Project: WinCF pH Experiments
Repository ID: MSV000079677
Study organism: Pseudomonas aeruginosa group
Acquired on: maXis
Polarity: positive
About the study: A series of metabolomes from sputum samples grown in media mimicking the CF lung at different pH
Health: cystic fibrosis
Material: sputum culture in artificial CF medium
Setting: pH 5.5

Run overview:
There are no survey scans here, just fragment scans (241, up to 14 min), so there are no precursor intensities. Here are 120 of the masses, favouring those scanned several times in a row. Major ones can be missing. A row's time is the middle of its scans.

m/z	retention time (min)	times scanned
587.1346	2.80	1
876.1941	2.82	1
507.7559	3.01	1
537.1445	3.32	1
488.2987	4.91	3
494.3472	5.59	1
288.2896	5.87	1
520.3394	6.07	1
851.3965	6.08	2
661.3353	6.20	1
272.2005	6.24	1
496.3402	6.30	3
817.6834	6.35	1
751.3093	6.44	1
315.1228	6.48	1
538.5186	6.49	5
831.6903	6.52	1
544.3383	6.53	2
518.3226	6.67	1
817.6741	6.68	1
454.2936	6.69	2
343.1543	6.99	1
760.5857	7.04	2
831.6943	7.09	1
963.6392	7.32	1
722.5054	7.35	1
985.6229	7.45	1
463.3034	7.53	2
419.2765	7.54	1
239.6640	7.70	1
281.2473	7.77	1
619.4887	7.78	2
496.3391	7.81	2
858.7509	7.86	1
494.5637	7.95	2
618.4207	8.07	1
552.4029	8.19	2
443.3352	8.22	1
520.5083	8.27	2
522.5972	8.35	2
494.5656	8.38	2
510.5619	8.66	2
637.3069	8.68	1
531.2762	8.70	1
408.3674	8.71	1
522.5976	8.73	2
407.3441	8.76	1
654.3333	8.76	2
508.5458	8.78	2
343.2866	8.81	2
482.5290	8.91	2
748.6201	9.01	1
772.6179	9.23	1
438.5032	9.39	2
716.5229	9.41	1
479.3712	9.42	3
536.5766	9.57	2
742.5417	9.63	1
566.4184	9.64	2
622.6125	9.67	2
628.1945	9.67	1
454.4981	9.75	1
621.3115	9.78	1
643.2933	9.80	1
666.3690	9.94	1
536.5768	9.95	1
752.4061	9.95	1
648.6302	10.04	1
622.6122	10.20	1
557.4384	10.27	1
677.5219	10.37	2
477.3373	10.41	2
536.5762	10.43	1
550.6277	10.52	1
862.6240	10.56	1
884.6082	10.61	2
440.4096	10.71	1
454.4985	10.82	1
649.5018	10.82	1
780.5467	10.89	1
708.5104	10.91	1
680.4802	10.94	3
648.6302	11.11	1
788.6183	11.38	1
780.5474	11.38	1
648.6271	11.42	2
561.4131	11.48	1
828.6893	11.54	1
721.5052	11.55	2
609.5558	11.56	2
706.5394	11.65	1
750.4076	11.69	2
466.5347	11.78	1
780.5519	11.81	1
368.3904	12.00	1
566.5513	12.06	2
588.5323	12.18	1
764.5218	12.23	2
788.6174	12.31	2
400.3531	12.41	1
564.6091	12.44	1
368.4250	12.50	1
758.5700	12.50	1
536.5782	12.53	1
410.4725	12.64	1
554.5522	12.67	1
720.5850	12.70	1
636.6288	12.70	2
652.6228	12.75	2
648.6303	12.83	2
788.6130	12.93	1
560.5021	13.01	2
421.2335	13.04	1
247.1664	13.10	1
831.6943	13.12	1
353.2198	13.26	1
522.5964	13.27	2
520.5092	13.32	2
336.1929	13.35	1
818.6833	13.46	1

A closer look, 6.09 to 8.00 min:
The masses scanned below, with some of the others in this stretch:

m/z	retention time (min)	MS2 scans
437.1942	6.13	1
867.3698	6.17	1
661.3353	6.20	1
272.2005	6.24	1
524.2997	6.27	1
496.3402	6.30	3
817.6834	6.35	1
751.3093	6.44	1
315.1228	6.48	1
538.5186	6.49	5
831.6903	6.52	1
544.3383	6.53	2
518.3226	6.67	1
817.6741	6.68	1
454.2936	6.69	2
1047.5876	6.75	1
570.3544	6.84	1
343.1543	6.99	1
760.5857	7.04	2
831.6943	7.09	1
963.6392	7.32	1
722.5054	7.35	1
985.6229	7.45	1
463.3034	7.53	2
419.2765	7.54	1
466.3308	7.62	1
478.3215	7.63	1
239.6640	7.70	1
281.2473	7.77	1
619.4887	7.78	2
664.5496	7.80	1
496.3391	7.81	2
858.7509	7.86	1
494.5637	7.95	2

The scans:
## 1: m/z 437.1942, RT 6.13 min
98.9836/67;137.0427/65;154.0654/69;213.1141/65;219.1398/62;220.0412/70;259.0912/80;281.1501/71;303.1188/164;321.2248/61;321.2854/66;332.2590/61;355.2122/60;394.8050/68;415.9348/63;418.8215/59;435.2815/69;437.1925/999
Best ion formula, uncertain: C24H30NaO6+. A better scan would help confirm this.

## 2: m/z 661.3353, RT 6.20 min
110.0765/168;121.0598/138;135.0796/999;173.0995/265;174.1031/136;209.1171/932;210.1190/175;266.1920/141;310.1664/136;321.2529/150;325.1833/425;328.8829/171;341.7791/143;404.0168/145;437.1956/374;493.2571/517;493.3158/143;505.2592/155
Best ion formula, uncertain: C39H49O9+. A better scan would help confirm this.
Peak assignments: 135.0796 C9H11O+; 174.1031 C12H14O+•; 209.1171 C12H17O3+; 325.1833 C14H29O8+; 437.1956 C26H29O6+; 493.2571 C30H37O6+; 505.2592 C31H37O6+
Ranked candidates for C39H48O9 [M+H]+: COC(O)COc1ccc(C(C)(C)c2ccc(OCC(O)COc3ccc(C(C)(C)c4ccc(OCC(O)OC)cc4)cc3)cc2)cc1, p=15%; CC(C)(c1ccc(OCC(O)CO)cc1)c1ccc(OCC(O)COc2ccc(C(C)(C)c3ccc(OCC(O)CO)cc3)cc2)cc1, p=9%; none of these, p=76%

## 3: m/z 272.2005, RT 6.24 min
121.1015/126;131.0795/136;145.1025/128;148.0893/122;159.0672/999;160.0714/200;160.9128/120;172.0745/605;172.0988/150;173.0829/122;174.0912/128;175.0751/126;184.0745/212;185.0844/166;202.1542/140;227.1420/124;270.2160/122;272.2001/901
Ion C18H26NO+, likely [M+H]+ of C18H25NO; structure open.

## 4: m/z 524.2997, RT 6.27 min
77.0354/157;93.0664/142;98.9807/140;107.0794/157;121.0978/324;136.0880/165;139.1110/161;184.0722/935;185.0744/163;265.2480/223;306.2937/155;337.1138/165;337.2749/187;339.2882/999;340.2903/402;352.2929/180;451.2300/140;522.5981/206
Ion C24H47NO9P+, likely [M+H]+ of C24H46NO9P; structure open.

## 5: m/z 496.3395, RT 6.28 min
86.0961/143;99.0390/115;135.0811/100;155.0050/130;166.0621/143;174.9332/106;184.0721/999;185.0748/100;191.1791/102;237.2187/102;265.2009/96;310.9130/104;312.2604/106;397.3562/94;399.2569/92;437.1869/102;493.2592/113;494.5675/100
Best ion formula, uncertain: C24H51NO7P+. Class: Glycerophospholipids.
Peak assignments: 86.0961 C5H12N+; 135.0811 C9H11O+; 166.0621 C5H13NO3P+; 191.1791 C14H23+

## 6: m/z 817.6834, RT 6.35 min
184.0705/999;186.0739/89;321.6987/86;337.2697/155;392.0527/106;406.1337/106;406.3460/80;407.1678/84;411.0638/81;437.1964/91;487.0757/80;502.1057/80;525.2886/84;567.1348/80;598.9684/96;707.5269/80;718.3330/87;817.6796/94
Best ion formula, uncertain: C46H94N2O7P+. A better scan would help confirm this.

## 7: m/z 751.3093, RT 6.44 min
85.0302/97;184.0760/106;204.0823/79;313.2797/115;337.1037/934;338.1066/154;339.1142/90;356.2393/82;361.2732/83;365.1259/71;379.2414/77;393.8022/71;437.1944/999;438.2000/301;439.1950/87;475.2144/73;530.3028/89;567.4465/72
Tentative formulas, best first: C40H51N2O8S2+ 0.23.

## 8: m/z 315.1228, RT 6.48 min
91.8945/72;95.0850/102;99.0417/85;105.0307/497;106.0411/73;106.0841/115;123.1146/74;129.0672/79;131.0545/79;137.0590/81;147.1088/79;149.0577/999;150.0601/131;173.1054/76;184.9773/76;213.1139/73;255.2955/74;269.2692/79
By mass alone: 95.0850 C7H11+.

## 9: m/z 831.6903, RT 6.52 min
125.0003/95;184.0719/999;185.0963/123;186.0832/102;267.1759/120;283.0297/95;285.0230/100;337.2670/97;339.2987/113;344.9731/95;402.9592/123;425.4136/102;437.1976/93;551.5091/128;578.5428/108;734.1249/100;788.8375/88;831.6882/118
Best ion formula, uncertain: C47H96N2O7P+.
Peak assignments: 125.0003 C2H6O4P+; 185.0963 C13H13O+; 339.2987 C20H39N2O2+; 425.4136 C31H53+; 831.6882 C47H96N2O7P+ (precursor)

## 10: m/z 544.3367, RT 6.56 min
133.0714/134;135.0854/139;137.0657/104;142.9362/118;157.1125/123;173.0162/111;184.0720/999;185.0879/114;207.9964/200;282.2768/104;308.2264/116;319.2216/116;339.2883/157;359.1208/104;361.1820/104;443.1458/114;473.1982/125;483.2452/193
The ion is C28H51NO7P+. A better scan would help confirm this.

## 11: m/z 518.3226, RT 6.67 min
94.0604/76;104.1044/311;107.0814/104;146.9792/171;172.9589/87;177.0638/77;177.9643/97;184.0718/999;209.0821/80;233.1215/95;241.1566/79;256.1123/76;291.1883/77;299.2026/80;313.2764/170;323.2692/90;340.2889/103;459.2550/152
A weak lead: LPC 18:3, C26H48NO7P, [M+H]+.
Peak assignments: 241.1566 C10H26O4P+; 313.2764 C22H35N+•; 323.2692 C17H40O3P+

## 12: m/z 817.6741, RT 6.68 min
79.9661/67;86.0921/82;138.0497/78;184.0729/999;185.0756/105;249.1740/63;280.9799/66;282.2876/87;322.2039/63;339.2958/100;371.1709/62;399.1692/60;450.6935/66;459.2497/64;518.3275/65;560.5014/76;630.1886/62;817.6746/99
Best ion formula, uncertain: C46H94N2O7P+. A better scan would help confirm this.

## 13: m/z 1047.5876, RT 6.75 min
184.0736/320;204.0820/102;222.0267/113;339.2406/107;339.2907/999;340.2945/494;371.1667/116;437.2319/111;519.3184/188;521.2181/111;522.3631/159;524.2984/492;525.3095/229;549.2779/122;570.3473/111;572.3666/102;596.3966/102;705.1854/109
Best ion formula, uncertain: C48H93N2O18P2+. This ion alone may not settle the call.
Peak assignments: 222.0267 C9H6N2O5+•

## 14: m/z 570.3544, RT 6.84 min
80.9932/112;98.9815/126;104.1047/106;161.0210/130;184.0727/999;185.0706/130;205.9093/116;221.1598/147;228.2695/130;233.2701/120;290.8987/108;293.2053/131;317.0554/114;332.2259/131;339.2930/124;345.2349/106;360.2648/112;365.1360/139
The ion is C30H53NO7P+.

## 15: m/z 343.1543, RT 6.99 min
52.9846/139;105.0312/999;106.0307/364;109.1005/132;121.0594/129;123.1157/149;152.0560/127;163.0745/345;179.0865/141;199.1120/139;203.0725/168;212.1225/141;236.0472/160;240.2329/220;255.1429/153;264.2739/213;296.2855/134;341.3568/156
Best ion formula, uncertain: C20H23O5+. Much of the strong signal is not assigned to this ion.

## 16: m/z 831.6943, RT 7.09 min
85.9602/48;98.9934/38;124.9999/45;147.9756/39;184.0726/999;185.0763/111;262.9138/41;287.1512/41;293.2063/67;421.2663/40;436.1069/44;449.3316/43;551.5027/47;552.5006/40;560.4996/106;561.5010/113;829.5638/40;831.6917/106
Ion C47H96N2O7P+, likely [M+H]+ of C47H95N2O7P; structure open. Class: Glycerophospholipids.
Peak assignments: 124.9999 C2H6O4P+; 287.1512 C13H24N2O3P+; 552.5006 C34H66NO4+; 561.5010 C33H70O4P+; 831.6917 C47H96N2O7P+ (precursor)

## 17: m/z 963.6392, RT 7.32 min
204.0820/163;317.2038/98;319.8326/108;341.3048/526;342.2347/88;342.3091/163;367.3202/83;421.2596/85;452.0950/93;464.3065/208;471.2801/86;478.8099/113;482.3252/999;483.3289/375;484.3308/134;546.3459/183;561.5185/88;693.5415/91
The ion is C46H97N2O14P2+. A better scan would help confirm this.
Peak assignments: 341.3048 C21H41O3+; 367.3202 C23H43O3+; 561.5185 C32H69N2O5+

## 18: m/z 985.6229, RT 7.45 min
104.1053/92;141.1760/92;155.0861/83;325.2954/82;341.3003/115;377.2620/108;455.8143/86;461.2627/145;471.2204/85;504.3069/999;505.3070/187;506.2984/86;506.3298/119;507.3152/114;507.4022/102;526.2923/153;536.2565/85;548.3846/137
Best ion formula, uncertain: C46H96N2NaO14P2+. A better scan would help confirm this.
Peak assignments: 548.3846 C25H60NO7P2+

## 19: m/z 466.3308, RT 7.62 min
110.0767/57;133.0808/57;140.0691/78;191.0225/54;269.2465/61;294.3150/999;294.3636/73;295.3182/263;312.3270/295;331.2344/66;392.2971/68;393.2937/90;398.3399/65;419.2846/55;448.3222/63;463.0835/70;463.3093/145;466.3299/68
Likely the lipid LPE O-18:1 (C23H48NO6P, [M+H]+).
Peak assignments: 269.2465 C17H33O2+; 294.3150 C20H40N+; 312.3270 C20H42NO+; 466.3299 C23H49NO6P+ (precursor)

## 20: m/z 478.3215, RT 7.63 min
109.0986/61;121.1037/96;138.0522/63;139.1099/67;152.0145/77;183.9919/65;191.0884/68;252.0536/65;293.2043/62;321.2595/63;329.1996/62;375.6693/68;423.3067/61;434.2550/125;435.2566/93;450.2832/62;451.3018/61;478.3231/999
Best ion formula, uncertain: C33H40N3+. A better scan would help confirm this.

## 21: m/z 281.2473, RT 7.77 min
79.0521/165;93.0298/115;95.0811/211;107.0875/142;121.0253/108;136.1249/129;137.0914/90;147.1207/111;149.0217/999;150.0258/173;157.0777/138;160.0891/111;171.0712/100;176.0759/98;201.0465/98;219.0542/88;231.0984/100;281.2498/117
Best ion formula, uncertain: C18H33O2+. A better scan would help confirm this. Much of the strong signal is not assigned to this ion.

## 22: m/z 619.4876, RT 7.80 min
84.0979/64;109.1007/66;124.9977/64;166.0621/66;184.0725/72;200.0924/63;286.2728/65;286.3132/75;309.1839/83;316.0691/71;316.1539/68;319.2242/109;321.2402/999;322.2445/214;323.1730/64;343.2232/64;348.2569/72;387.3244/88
Best ion formula, uncertain: C36H68NaO6+. A better scan would help confirm this.
Peak assignments: 109.1007 C8H13+; 319.2242 C18H32NaO3+; 387.3244 C24H44NaO2+

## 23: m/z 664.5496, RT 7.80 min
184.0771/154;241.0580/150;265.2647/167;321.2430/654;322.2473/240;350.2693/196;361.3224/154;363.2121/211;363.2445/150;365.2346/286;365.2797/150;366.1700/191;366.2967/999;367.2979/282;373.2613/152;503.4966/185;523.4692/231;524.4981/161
Best ion formula, uncertain: C40H74NO6+. A better scan would help confirm this.

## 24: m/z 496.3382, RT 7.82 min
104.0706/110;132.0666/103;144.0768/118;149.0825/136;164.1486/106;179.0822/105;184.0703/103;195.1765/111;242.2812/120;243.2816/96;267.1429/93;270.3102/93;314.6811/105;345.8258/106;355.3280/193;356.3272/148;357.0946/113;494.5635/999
Best ion formula, uncertain: C24H51NO7P+. A better scan would help confirm this. Much of the strong signal is not assigned to this ion.

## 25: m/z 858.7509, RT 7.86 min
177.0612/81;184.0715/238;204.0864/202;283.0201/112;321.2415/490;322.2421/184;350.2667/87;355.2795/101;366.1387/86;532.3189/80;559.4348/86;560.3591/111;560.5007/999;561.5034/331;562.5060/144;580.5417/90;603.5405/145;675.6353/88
Best ion formula, uncertain: C54H100NO6+.
Peak assignments: 204.0864 C8H14NO5+; 321.2415 C20H33O3+; 350.2667 C21H36NO3+; 559.4348 C35H59O5+

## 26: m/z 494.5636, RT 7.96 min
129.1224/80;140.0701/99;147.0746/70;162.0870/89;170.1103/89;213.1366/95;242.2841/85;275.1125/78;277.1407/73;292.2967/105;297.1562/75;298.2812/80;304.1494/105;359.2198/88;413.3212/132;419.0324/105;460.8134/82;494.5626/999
Best ion formula, uncertain: C34H72N+. A better scan would help confirm this.

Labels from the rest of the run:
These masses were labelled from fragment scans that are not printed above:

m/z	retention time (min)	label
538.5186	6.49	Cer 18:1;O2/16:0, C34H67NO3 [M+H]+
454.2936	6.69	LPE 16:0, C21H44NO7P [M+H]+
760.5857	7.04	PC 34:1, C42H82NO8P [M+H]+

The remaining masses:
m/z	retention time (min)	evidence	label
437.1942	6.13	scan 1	tentatively C24H30NaO6+
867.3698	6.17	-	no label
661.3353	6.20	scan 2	tentatively C39H49O9+
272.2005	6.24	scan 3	probably C18H25NO [M+H]+
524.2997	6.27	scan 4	probably C24H46NO9P [M+H]+
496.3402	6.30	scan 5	tentatively C24H51NO7P+
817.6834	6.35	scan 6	tentatively C46H94N2O7P+
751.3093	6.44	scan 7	no label
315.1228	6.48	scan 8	no label
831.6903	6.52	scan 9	tentatively C47H96N2O7P+
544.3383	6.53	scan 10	probably C28H51NO7P+
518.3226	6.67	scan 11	tentatively LPC 18:3, C26H48NO7P [M+H]+
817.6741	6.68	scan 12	tentatively C46H94N2O7P+
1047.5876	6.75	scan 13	tentatively C48H93N2O18P2+
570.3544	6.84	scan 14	probably C30H53NO7P+
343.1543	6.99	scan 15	tentatively C20H23O5+ (the spectrum may be mixed)
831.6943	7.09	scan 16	probably C47H95N2O7P [M+H]+
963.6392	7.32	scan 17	probably C46H97N2O14P2+
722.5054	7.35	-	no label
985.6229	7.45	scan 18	tentatively C46H96N2NaO14P2+
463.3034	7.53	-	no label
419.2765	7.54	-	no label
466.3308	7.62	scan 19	likely LPE O-18:1, C23H48NO6P [M+H]+
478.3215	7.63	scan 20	tentatively C33H40N3+
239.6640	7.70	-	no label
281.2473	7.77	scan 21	tentatively C18H33O2+ (the spectrum may be mixed)
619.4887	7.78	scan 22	tentatively C36H68NaO6+
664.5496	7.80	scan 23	tentatively C40H74NO6+
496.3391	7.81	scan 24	tentatively C24H51NO7P+ (the spectrum may be mixed)
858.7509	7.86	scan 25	tentatively C54H100NO6+
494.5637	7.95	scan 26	tentatively C34H72N+